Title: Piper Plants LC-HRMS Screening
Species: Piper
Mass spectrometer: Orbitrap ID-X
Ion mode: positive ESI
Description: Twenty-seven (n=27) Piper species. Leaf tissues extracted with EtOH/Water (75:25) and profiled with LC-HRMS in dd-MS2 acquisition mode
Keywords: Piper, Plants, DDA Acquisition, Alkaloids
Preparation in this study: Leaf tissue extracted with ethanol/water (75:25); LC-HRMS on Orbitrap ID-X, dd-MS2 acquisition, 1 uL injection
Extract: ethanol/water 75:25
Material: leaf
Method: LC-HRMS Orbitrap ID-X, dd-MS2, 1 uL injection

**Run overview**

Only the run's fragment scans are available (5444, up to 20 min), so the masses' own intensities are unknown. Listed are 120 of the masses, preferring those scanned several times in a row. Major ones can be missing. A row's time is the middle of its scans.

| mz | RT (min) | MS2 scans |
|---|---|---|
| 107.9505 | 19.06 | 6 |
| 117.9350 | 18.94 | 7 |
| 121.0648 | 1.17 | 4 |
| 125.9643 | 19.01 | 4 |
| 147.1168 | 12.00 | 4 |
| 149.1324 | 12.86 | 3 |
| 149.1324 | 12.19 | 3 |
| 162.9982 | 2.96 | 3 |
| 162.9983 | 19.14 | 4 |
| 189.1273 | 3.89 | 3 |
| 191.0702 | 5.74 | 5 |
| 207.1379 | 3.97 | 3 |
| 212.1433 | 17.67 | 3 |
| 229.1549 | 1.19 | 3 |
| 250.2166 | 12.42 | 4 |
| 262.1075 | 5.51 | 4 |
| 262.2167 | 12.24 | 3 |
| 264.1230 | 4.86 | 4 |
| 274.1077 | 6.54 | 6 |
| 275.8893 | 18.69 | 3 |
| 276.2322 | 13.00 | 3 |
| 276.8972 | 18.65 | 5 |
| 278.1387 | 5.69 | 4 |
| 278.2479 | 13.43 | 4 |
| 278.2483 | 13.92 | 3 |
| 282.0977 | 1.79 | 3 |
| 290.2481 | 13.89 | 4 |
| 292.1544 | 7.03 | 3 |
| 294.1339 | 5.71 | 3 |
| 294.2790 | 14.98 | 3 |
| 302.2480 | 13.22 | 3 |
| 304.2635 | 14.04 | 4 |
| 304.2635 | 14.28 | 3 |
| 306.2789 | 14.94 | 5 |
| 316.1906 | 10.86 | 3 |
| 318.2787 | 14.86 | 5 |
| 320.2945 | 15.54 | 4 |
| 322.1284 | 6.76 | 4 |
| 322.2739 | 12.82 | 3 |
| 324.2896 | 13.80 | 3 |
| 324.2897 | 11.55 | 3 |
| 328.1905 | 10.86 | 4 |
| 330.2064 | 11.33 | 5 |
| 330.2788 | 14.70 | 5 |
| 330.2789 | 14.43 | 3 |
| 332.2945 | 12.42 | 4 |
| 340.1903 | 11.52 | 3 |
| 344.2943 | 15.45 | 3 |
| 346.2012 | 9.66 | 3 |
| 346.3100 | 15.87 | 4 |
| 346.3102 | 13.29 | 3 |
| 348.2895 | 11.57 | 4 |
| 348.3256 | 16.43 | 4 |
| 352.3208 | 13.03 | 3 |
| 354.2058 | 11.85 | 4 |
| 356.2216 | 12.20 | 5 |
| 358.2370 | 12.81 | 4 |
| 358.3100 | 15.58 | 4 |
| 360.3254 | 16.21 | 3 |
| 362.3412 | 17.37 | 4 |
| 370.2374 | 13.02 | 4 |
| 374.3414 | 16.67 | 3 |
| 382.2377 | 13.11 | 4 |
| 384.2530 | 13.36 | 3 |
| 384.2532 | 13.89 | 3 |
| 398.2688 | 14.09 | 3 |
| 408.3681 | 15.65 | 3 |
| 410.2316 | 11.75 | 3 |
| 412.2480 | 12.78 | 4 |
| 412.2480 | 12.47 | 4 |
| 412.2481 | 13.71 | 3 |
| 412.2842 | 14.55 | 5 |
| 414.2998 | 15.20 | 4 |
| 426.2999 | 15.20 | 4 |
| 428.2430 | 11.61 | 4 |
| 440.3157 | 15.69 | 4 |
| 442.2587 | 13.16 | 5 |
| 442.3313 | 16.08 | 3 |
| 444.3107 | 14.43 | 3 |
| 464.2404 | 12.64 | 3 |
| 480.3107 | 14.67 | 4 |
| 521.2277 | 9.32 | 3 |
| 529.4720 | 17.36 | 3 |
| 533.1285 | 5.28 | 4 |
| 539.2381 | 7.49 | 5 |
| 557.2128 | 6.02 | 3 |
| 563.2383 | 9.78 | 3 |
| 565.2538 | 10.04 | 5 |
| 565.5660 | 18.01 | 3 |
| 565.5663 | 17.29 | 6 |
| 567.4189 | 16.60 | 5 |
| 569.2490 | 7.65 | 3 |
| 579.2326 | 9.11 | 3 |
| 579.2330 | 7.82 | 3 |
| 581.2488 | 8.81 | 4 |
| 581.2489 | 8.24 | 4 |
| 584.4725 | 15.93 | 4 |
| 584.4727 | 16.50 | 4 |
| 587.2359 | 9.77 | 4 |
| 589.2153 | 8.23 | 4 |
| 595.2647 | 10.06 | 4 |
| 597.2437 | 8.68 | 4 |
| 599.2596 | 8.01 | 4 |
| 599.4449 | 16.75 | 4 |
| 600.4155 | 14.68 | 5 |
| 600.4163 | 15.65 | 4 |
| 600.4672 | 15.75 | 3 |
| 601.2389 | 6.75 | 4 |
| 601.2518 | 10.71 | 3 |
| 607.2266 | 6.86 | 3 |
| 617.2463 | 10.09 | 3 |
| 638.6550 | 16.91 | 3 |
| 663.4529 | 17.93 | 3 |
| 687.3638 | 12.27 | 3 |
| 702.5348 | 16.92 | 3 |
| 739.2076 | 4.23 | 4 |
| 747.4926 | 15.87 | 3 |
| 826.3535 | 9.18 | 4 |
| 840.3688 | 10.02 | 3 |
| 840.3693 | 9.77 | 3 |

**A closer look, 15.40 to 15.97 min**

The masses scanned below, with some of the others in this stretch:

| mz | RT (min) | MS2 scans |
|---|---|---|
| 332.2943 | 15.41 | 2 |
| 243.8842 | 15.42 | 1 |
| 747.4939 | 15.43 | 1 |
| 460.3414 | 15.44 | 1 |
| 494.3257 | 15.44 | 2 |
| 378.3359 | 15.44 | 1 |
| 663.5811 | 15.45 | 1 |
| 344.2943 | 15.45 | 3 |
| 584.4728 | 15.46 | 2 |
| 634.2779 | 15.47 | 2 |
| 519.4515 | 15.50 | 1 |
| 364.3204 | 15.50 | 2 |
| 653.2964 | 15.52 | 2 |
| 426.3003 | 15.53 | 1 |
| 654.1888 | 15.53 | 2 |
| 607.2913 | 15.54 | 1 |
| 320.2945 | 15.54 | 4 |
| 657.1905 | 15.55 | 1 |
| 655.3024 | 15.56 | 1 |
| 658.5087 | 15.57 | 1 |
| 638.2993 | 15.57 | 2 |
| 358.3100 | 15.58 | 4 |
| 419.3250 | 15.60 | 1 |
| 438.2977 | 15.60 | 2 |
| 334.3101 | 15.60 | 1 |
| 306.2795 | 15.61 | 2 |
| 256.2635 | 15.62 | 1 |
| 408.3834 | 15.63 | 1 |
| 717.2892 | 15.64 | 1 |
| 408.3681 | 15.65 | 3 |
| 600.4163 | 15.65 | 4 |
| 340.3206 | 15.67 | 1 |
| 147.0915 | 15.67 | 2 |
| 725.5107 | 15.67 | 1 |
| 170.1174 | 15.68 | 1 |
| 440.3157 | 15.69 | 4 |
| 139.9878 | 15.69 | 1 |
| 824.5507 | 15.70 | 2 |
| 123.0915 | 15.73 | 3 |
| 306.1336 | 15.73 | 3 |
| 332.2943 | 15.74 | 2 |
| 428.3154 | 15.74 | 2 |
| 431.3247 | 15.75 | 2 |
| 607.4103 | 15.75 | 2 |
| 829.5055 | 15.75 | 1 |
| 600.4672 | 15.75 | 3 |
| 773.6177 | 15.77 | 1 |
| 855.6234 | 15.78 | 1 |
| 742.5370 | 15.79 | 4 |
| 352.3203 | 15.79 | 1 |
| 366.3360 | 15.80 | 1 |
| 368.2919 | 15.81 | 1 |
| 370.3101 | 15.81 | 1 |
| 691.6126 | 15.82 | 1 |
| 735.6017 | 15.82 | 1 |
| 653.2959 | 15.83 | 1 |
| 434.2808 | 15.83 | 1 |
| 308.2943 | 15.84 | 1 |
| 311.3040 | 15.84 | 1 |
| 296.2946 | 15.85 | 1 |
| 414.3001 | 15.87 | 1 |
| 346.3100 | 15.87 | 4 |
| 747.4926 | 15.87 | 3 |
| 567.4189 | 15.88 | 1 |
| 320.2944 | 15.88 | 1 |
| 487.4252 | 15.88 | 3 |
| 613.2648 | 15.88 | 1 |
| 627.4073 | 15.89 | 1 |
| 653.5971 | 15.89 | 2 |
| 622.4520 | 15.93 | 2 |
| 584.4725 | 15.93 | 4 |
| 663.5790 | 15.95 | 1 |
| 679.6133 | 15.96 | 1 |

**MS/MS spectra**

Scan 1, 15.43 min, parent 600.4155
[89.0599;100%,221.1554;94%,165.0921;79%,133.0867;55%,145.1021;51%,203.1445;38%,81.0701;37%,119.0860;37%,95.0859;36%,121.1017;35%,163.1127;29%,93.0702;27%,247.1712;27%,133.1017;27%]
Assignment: Low-mass fragments fit 95.0859 C7H11+, 93.0702 C7H9+, 89.0599 C4H9O2+, 81.0701 C6H9+. Possible markers: 89.0599 (polyethylene glycol unit). Formula: undetermined. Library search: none.

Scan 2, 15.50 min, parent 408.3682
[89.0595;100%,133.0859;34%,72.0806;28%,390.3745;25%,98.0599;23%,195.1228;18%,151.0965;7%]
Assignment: The ion is C22H50NO5+. Likely class: Organooxygen compounds.
Assigned peaks:
- 151.0965 = C6H15O4+
- 195.1228 = C8H19O5+

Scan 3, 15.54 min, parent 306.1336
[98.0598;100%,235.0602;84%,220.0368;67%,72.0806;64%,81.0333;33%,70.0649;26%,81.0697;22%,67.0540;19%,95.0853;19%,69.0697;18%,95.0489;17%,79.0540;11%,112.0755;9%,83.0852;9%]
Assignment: [M+H]+ of C16H19NO5; a weak lead is COc1c(C=CC(=O)N2CCCC2)cc2c(c1OC)OCO2 or something close to it.
Assigned peaks:
- 67.0540 = C5H7+
- 69.0697 = C5H9+
- 70.0649 = C4H8N+
- 72.0806 = C4H10N+
- 79.0540 = C6H7+
- 81.0333 = C5H5O+
- 81.0697 = C6H9+
- 83.0852 = C6H11+
- 95.0489 = C6H7O+
- 95.0853 = C7H11+
- 98.0598 = C5H8NO+
- 112.0755 = C6H10NO+
- 220.0368 = C11H8O5+•
- 235.0602 = C12H11O5+ (loss of C4H9N)
Candidates for C16H19NO5 [M+H]+, with the chance of each:
- COc1c(C=CC(=O)N2CCCC2)cc2c(c1OC)OCO2: 0.08
- COc1cc(C=CC(=O)N2CCCC2)c(OC)c2c1OCO2: 0.08
- not listed: 0.84

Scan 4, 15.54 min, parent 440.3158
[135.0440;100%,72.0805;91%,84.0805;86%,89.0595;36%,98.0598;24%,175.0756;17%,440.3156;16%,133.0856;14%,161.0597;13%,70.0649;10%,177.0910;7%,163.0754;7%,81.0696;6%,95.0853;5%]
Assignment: Likely formula C28H41NO3 ([M+H]+, ion C28H42NO3+). Likely class: Benzodioxoles.
Assigned peaks:
- 70.0649 = C4H8N+
- 72.0805 = C4H10N+
- 81.0696 = C6H9+
- 84.0805 = C5H10N+
- 95.0853 = C7H11+
- 98.0598 = C5H8NO+
- 135.0440 = C8H7O2+
- 161.0597 = C10H9O2+
- 163.0754 = C10H11O2+
- 175.0756 = C11H11O2+
- 177.0910 = C11H13O2+
- 440.3156 = C28H42NO3+ (precursor)

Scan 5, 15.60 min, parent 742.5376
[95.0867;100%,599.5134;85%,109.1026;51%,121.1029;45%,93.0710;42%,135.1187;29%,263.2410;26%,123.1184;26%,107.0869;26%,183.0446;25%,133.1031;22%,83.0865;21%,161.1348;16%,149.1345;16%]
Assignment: The ion is C41H77NO8P+.

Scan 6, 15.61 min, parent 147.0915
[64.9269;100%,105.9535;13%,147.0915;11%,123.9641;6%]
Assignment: Ion formula probably C9H11N2+. The call may need more than this one scan. Some main peaks are unassigned, so the spectrum may be mixed.

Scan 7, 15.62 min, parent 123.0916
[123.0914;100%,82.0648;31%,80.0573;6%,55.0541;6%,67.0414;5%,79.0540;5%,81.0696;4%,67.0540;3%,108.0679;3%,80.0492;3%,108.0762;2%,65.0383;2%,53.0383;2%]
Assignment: Ranked ion formulas (unconfirmed): C7H11N2+, score 0.88. Top candidate: [M+H]+ of C7H10N2. Assuming C7H11N2+: fragment formulas: 82.0648 C5H8N+, 81.0696 C6H9+, 80.0492 C5H6N+, 79.0540 C6H7+, 67.0540 C5H7+, 65.0383 C5H5+, 55.0541 C4H7+, 53.0383 C4H5+. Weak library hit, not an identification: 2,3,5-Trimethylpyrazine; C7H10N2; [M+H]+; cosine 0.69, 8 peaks.

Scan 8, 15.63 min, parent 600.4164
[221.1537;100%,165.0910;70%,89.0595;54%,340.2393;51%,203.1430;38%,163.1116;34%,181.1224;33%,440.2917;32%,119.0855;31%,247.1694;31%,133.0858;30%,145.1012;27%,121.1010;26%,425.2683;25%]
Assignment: Low-mass fragments fit 165.0910 C10H13O2+, 163.1116 C11H15O+, 145.1012 C11H13+, 133.0858 C6H13O3+, 121.1010 C9H13+, 119.0855 C9H11+, 89.0595 C4H9O2+. Possible markers: 133.0858 (polyethylene glycol unit), 89.0595 (polyethylene glycol unit). Formula: undetermined. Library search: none.

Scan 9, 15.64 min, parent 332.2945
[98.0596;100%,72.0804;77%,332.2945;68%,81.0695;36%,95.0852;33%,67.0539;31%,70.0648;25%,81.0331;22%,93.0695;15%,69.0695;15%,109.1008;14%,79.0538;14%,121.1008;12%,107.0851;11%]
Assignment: Tentatively the lipid FA 18:3 amide of pyrrolidine (C22H37NO, [M+H]+).
Assigned peaks:
- 67.0539 = C5H7+
- 69.0695 = C5H9+
- 70.0648 = C4H8N+
- 72.0804 = C4H10N+
- 79.0538 = C6H7+
- 81.0331 = C5H5O+
- 81.0695 = C6H9+
- 93.0695 = C7H9+
- 95.0852 = C7H11+
- 98.0596 = C5H8NO+
- 107.0851 = C8H11+
- 109.1008 = C8H13+
- 121.1008 = C9H13+
- 332.2945 = C22H38NO+ (precursor)

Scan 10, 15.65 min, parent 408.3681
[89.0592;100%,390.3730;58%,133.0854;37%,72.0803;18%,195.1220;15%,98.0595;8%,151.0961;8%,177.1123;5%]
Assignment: [M+NH4]+ of C22H46O5; a weak lead is 2-[2-[2-(2-tetradecoxyethoxy)ethoxy]ethoxy]ethanol, CCCCCCCCCCCCCCOCCOCCOCCOCCO or something close to it. Likely class: Organooxygen compounds.
Assigned peaks:
- 151.0961 = C6H15O4+
- 195.1220 = C8H19O5+

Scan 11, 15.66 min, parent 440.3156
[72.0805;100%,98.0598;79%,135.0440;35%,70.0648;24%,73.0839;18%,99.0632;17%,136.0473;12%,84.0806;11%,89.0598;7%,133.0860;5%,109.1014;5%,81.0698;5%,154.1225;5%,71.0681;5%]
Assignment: Likely formula C28H41NO3 ([M+H]+, ion C28H42NO3+). Likely class: Benzodioxoles.
Assigned peaks:
- 70.0648 = C4H8N+
- 72.0805 = C4H10N+
- 81.0698 = C6H9+
- 84.0806 = C5H10N+
- 98.0598 = C5H8NO+
- 109.1014 = C8H13+
- 135.0440 = C8H7O2+
- 154.1225 = C9H16NO+

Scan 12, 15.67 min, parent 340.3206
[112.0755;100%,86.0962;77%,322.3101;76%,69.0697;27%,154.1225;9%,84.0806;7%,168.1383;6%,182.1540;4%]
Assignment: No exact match. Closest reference: 3-hydroxyhexadecanoyl amylamine, CCCCCCCCCCCCCC(O)CC(=O)NCCCCC ([M+H]+ 342.3367), shifted by -2.0157 (-H2). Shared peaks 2, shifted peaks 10. So [M+H]+ of C21H41NO2. Probably two fewer hydrogens (one more ring or double bond); the site is not known. Treat the relationship as a lead only.
Assigned peaks:
- 69.0697 = C5H9+
- 86.0962 = C5H12N+
- 112.0755 = C6H10NO+
- 154.1225 = C9H16NO+
- 168.1383 = C10H18NO+
- 182.1540 = C11H20NO+
- 322.3101 = C21H40NO+ (loss of H2O)

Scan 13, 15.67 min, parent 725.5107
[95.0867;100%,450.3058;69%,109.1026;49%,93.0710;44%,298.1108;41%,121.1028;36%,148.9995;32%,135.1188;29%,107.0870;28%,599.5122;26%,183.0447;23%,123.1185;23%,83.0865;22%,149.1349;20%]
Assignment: Ion formula probably C41H74O8P+.

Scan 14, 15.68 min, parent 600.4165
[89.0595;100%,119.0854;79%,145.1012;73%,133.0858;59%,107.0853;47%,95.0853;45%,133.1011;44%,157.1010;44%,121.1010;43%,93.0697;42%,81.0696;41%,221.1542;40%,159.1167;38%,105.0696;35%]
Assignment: Low-mass fragments fit 159.1167 C12H15+, 157.1010 C12H13+, 145.1012 C11H13+, 133.1011 C10H13+, 133.0858 C6H13O3+, 121.1010 C9H13+, 119.0854 C9H11+, 107.0853 C8H11+, 105.0696 C8H9+, 95.0853 C7H11+, 93.0697 C7H9+, 89.0595 C4H9O2+, 81.0696 C6H9+. Possible markers: 133.0858 (polyethylene glycol unit), 89.0595 (polyethylene glycol unit). Formula: undetermined. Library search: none.

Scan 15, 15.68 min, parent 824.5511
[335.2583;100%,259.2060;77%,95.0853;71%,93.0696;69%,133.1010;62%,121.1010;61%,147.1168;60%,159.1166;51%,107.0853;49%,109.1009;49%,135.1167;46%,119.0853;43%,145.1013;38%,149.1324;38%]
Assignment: Low-mass fragments fit 159.1166 C12H15+, 149.1324 C11H17+, 147.1168 C11H15+, 145.1013 C11H13+, 135.1167 C10H15+, 133.1010 C10H13+, 121.1010 C9H13+, 119.0853 C9H11+, 109.1009 C8H13+, 107.0853 C8H11+, 95.0853 C7H11+, 93.0696 C7H9+. Formula: undetermined. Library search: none.

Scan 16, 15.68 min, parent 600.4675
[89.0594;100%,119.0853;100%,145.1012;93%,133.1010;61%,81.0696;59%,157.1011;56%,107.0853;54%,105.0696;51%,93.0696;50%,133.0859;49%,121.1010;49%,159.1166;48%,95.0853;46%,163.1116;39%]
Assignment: [M+NH4]+ of C30H62O10: Polidocanol, CCCCCCCCCCCCOCCOCCOCCOCCOCCOCCOCCOCCOCCO, or an isomer much like it. Likely class: Organooxygen compounds. This scan alone may not settle the call.
Assigned peaks:
- 81.0696 = C6H9+
- 89.0594 = C4H9O2+
- 93.0696 = C7H9+
- 95.0853 = C7H11+
- 105.0696 = C8H9+
- 107.0853 = C8H11+
- 119.0853 = C9H11+
- 121.1010 = C9H13+
- 133.0859 = C6H13O3+
- 133.1010 = C10H13+
- 145.1012 = C11H13+
- 157.1011 = C12H13+
- 159.1166 = C12H15+
- 163.1116 = C11H15O+
Candidates for C30H62O10 [M+NH4]+, with the chance of each:
- Polidocanol, CCCCCCCCCCCCOCCOCCOCCOCCOCCOCCOCCOCCOCCO: 0.38
- not listed: 0.62

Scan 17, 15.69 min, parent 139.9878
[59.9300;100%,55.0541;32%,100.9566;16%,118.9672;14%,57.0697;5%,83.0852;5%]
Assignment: Likely inorganic or metal-containing ion. This scan alone may not settle the call.

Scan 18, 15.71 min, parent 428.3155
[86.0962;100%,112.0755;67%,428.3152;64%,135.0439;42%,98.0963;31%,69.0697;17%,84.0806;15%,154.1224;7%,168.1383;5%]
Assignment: Likely formula C27H41NO3 ([M+H]+, ion C27H42NO3+). Likely class: Benzodioxoles.
Assigned peaks:
- 69.0697 = C5H9+
- 84.0806 = C5H10N+
- 86.0962 = C5H12N+
- 98.0963 = C6H12N+
- 112.0755 = C6H10NO+
- 135.0439 = C8H7O2+
- 154.1224 = C9H16NO+
- 168.1383 = C10H18NO+
- 428.3152 = C27H42NO3+ (precursor)
Candidates for C27H41NO3 [M+H]+, with the chance of each:
- O=C(CCCCCCCCCCCCC=Cc1ccc2c(c1)OCO2)N1CCCCC1 (in silico): 0.14
- not listed: 0.86

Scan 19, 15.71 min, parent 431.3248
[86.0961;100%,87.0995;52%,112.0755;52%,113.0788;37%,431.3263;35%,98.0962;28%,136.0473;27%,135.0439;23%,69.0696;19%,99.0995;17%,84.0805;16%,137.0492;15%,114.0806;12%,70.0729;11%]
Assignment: Low-mass fragments fit 112.0755 C6H10NO+, 98.0962 C6H12N+, 86.0961 C5H12N+, 84.0805 C5H10N+, 69.0696 C5H9+. Possible markers: 86.0961 (leucine or isoleucine immonium), 84.0805 (lysine or pipecolate immonium). Formula: undetermined. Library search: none.

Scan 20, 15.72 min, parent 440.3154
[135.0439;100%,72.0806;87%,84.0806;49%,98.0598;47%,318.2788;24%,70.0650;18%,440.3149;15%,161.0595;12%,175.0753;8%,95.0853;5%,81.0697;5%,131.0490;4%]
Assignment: Likely formula C28H41NO3 ([M+H]+, ion C28H42NO3+). Likely class: Benzodioxoles.
Assigned peaks:
- 70.0650 = C4H8N+
- 72.0806 = C4H10N+
- 81.0697 = C6H9+
- 84.0806 = C5H10N+
- 95.0853 = C7H11+
- 98.0598 = C5H8NO+
- 131.0490 = C9H7O+
- 135.0439 = C8H7O2+
- 161.0595 = C10H9O2+
- 175.0753 = C11H11O2+
- 318.2788 = C21H36NO+
- 440.3149 = C28H42NO3+ (precursor)

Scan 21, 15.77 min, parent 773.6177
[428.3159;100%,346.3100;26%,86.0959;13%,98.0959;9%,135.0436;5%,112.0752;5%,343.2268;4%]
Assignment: Low-mass fragments fit 98.0959 C6H12N+, 86.0959 C5H12N+. Formula: undetermined. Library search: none.

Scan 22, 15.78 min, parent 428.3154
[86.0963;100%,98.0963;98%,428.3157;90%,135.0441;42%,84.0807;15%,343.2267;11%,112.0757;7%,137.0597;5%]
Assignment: The ion is C27H42NO3+. Likely class: Benzodioxoles.
Assigned peaks:
- 84.0807 = C5H10N+
- 86.0963 = C5H12N+
- 98.0963 = C6H12N+
- 112.0757 = C6H10NO+
- 135.0441 = C8H7O2+
- 137.0597 = C8H9O2+
- 343.2267 = C22H31O3+ (loss of C5H11N)
- 428.3157 = C27H42NO3+ (precursor)

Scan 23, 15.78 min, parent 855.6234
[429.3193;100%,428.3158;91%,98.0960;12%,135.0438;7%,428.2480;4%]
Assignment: Appears at about the same time as scan 18, and together they fit one molecule, C27H41NO3, as [M+H]+ there and [2M+H]+ here. The ion is then C54H83N2O6+.
Assigned peaks:
- 98.0960 = C6H12N+
- 135.0438 = C8H7O2+
- 428.3158 = C27H42NO3+
- 429.3193 = C24H45O6+

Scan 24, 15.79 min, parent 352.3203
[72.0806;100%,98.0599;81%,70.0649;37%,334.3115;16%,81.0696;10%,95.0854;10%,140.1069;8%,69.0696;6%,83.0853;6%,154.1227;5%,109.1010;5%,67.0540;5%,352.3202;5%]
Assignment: The ion is C22H42NO2+.
Assigned peaks:
- 67.0540 = C5H7+
- 69.0696 = C5H9+
- 70.0649 = C4H8N+
- 72.0806 = C4H10N+
- 81.0696 = C6H9+
- 83.0853 = C6H11+
- 95.0854 = C7H11+
- 98.0599 = C5H8NO+
- 109.1010 = C8H13+
- 140.1069 = C8H14NO+
- 154.1227 = C9H16NO+
- 352.3202 = C22H42NO2+ (precursor)

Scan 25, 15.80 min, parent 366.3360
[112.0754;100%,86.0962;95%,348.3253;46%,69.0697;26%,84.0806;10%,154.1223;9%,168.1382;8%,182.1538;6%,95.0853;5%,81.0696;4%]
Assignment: The ion is C23H44NO2+.
Assigned peaks:
- 69.0697 = C5H9+
- 81.0696 = C6H9+
- 84.0806 = C5H10N+
- 86.0962 = C5H12N+
- 95.0853 = C7H11+
- 112.0754 = C6H10NO+
- 154.1223 = C9H16NO+
- 168.1382 = C10H18NO+
- 182.1538 = C11H20NO+
- 348.3253 = C23H42NO+ (loss of H2O)

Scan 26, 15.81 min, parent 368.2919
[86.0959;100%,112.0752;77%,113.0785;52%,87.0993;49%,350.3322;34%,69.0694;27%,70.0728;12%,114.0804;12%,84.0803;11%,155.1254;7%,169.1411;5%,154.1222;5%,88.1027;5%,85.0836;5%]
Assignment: Tentatively the lipid FA 18:3 amide of piperidine (C23H39NO, [M+Na]+). Another ion of the same compound would help confirm this.
Assigned peaks:
- 69.0694 = C5H9+
- 84.0803 = C5H10N+
- 86.0959 = C5H12N+
- 112.0752 = C6H10NO+
- 154.1222 = C9H16NO+

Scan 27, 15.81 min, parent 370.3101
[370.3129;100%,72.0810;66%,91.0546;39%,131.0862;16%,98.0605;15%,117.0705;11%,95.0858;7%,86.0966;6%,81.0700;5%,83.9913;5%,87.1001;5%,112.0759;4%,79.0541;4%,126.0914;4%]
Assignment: Ranked ion formulas (unconfirmed): C25H40NO+, score 0.79. Top candidate: [M+H]+ of C25H39NO. Assuming C25H40NO+: fragment formulas: 131.0862 C10H11+, 126.0914 C7H12NO+, 117.0705 C9H9+, 112.0759 C6H10NO+, 98.0605 C5H8NO+, 95.0858 C7H11+, 91.0546 C7H7+, 86.0966 C5H12N+, 81.0700 C6H9+, 79.0541 C6H7+, 72.0810 C4H10N+. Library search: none.

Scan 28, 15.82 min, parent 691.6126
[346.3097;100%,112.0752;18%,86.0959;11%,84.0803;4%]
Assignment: Appears at about the same time as scan 26, and together they fit one molecule, C23H39NO, as [M+Na]+ there and [2M+H]+ here. That would make the ion C46H79N2O2+.
Assigned peaks:
- 84.0803 = C5H10N+
- 86.0959 = C5H12N+
- 112.0752 = C6H10NO+
- 346.3097 = C23H40NO+

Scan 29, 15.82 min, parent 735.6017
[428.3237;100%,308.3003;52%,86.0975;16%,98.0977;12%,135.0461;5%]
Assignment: Ion formula probably C40H84N2O7P+.

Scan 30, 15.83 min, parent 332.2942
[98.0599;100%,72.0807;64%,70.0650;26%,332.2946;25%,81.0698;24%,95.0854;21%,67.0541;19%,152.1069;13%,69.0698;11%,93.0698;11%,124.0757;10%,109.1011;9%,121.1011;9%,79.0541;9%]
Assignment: Likely formula C22H37NO ([M+H]+, ion C22H38NO+).
Assigned peaks:
- 67.0541 = C5H7+
- 69.0698 = C5H9+
- 70.0650 = C4H8N+
- 72.0807 = C4H10N+
- 79.0541 = C6H7+
- 81.0698 = C6H9+
- 93.0698 = C7H9+
- 95.0854 = C7H11+
- 98.0599 = C5H8NO+
- 109.1011 = C8H13+
- 121.1011 = C9H13+
- 124.0757 = C7H10NO+
- 152.1069 = C9H14NO+
- 332.2946 = C22H38NO+ (precursor)

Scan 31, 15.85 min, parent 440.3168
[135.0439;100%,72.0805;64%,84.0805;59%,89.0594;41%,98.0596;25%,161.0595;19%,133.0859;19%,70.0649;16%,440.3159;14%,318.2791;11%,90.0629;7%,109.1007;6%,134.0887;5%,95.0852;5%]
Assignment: Likely formula C28H41NO3 ([M+H]+, ion C28H42NO3+). Likely class: Benzodioxoles.
Assigned peaks:
- 70.0649 = C4H8N+
- 72.0805 = C4H10N+
- 84.0805 = C5H10N+
- 95.0852 = C7H11+
- 98.0596 = C5H8NO+
- 109.1007 = C8H13+
- 135.0439 = C8H7O2+
- 161.0595 = C10H9O2+
- 318.2791 = C21H36NO+
- 440.3159 = C28H42NO3+ (precursor)

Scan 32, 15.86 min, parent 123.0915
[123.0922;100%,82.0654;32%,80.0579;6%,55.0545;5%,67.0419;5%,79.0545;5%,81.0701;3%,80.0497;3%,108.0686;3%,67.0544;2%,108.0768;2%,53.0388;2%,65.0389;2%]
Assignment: Level 3: C7H10N2 | [M+H]+ | 2,3,5-Trimethylpyrazine or isomer | c1(C)nc(C)cnc1C. Compound class: Diazines.
Assigned peaks:
- 53.0388 = C4H5+ (loss of C3H6N2)
- 55.0545 = C4H7+ (loss of C3H4N2)
- 80.0497 = C5H6N+ (loss of C2H5N)
- 82.0654 = C5H8N+ (loss of C2H3N)
- 123.0922 = C7H11N2+ (precursor)

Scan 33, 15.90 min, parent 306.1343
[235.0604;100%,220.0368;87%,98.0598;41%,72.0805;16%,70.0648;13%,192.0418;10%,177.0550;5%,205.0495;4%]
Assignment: [M+H]+ of C16H19NO5; a weak lead is COc1c(C=CC(=O)N2CCCC2)cc2c(c1OC)OCO2 or something close to it.
Assigned peaks:
- 70.0648 = C4H8N+
- 72.0805 = C4H10N+
- 98.0598 = C5H8NO+
- 177.0550 = C10H9O3+
- 205.0495 = C11H9O4+
- 220.0368 = C11H8O5+•
- 235.0604 = C12H11O5+ (loss of C4H9N)
Candidates for C16H19NO5 [M+H]+, with the chance of each:
- COc1c(C=CC(=O)N2CCCC2)cc2c(c1OC)OCO2: 0.29
- COc1cc(C=CC(=O)N2CCCC2)c(OC)c2c1OCO2: 0.29
- not listed: 0.42

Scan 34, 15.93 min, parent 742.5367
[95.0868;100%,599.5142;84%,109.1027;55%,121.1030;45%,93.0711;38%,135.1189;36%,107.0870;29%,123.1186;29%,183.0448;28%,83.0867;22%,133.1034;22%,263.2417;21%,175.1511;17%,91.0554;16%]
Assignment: The ion is C41H77NO8P+.

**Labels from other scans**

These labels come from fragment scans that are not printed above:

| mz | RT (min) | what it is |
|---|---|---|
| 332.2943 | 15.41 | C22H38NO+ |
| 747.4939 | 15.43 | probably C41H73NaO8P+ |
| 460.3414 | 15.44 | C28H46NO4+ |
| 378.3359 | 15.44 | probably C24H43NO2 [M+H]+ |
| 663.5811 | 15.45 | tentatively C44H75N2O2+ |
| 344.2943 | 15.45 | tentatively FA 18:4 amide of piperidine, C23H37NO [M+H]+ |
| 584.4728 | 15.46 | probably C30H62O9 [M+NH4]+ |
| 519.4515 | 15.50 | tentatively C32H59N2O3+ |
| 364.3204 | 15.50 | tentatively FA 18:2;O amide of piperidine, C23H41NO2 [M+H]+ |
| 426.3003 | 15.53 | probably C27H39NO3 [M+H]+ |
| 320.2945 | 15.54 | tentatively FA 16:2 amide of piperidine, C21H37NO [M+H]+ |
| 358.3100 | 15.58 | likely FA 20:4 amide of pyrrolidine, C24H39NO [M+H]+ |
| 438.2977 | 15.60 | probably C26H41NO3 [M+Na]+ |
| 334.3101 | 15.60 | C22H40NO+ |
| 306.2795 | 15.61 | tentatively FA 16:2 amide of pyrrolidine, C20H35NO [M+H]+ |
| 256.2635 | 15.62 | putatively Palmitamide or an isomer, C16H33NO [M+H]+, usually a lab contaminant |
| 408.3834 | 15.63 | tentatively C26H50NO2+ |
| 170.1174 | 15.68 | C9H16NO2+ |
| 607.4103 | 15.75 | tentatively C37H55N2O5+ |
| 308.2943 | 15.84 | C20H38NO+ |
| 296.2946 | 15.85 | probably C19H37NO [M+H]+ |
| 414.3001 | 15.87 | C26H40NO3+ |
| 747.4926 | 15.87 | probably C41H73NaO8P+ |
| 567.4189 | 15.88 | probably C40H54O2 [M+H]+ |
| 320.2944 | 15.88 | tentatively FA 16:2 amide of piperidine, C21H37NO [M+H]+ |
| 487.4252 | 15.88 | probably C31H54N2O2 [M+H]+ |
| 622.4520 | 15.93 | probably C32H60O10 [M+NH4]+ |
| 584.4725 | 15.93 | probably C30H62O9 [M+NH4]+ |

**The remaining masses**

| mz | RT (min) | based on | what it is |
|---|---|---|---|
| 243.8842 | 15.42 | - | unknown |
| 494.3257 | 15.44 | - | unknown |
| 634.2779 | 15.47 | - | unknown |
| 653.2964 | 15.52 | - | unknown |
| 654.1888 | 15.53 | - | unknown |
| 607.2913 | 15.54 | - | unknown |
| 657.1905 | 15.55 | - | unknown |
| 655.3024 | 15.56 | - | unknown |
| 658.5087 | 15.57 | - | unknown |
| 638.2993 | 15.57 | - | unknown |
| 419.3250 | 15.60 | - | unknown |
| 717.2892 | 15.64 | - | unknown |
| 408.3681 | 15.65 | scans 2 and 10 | tentatively 2-[2-[2-(2-tetradecoxyethoxy)ethoxy]ethoxy]ethanol or an isomer, C22H46O5 [M+NH4]+, usually a lab contaminant |
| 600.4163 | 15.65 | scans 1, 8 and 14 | unknown |
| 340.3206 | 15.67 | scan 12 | probably C21H41NO2 [M+H]+ |
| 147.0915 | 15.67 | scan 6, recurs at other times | tentatively C9H11N2+ (the spectrum may be mixed) (perhaps background, or a peak's tail) |
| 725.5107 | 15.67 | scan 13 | tentatively C41H74O8P+ |
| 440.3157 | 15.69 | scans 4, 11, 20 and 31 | probably C28H41NO3 [M+H]+ |
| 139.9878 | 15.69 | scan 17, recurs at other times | probably an inorganic or metal-containing ion (perhaps background, or a peak's tail) |
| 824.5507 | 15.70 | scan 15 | unknown |
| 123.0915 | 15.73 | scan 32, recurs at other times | tentatively 2,3,5-Trimethylpyrazine or an isomer, C7H10N2 [M+H]+ (perhaps background, or a peak's tail) |
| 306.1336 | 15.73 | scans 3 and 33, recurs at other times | tentatively COc1c(C=CC(=O)N2CCCC2)cc2c(c1OC)OCO2 or an isomer, C16H19NO5 [M+H]+ (perhaps background, or a peak's tail) |
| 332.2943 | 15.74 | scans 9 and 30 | tentatively FA 18:3 amide of pyrrolidine, C22H37NO [M+H]+ |
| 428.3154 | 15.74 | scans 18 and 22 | probably C27H41NO3 [M+H]+ |
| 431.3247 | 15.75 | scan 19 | unknown |
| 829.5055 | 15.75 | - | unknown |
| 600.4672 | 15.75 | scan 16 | likely Polidocanol or an isomer, C30H62O10 [M+NH4]+, usually a lab contaminant |
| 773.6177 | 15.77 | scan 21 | unknown |
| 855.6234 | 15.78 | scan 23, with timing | probably [2M+H]+ of the molecule that gives 428.3154 (C27H41NO3) |
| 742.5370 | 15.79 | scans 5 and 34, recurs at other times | probably C41H77NO8P+ (perhaps background, or a peak's tail) |
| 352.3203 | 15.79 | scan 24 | C22H42NO2+ |
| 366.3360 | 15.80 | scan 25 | C23H44NO2+ |
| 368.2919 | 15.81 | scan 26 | tentatively FA 18:3 amide of piperidine, C23H39NO [M+Na]+ |
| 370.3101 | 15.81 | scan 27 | unknown |
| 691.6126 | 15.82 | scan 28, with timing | probably [2M+H]+ of the molecule that gives 368.2919 (tentatively FA 18:3 amide of piperidine) |
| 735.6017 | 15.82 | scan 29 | tentatively C40H84N2O7P+ |
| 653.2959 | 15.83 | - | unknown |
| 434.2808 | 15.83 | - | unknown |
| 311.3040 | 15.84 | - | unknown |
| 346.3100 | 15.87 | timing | probably [M+H]+ of the molecule that gives 368.2919 (tentatively FA 18:3 amide of piperidine) |
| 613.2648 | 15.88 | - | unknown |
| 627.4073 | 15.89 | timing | probably [M+Na]+ of the molecule that gives 622.4520 (C32H60O10) |
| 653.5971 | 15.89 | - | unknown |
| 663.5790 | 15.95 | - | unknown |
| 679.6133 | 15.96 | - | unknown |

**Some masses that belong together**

- At 15.74 min, 2 masses probably come from one molecule, C27H41NO3: 428.3154 [M+H]+ and 855.6234 [2M+H]+.
- At 15.81 min, 3 masses probably come from one molecule, tentatively FA 18:3 amide of piperidine (C23H39NO): 368.2919 [M+Na]+, 346.3100 [M+H]+ and 691.6126 [2M+H]+.
- At 15.93 min, 2 masses probably come from one molecule, C32H60O10: 622.4520 [M+NH4]+ and 627.4073 [M+Na]+.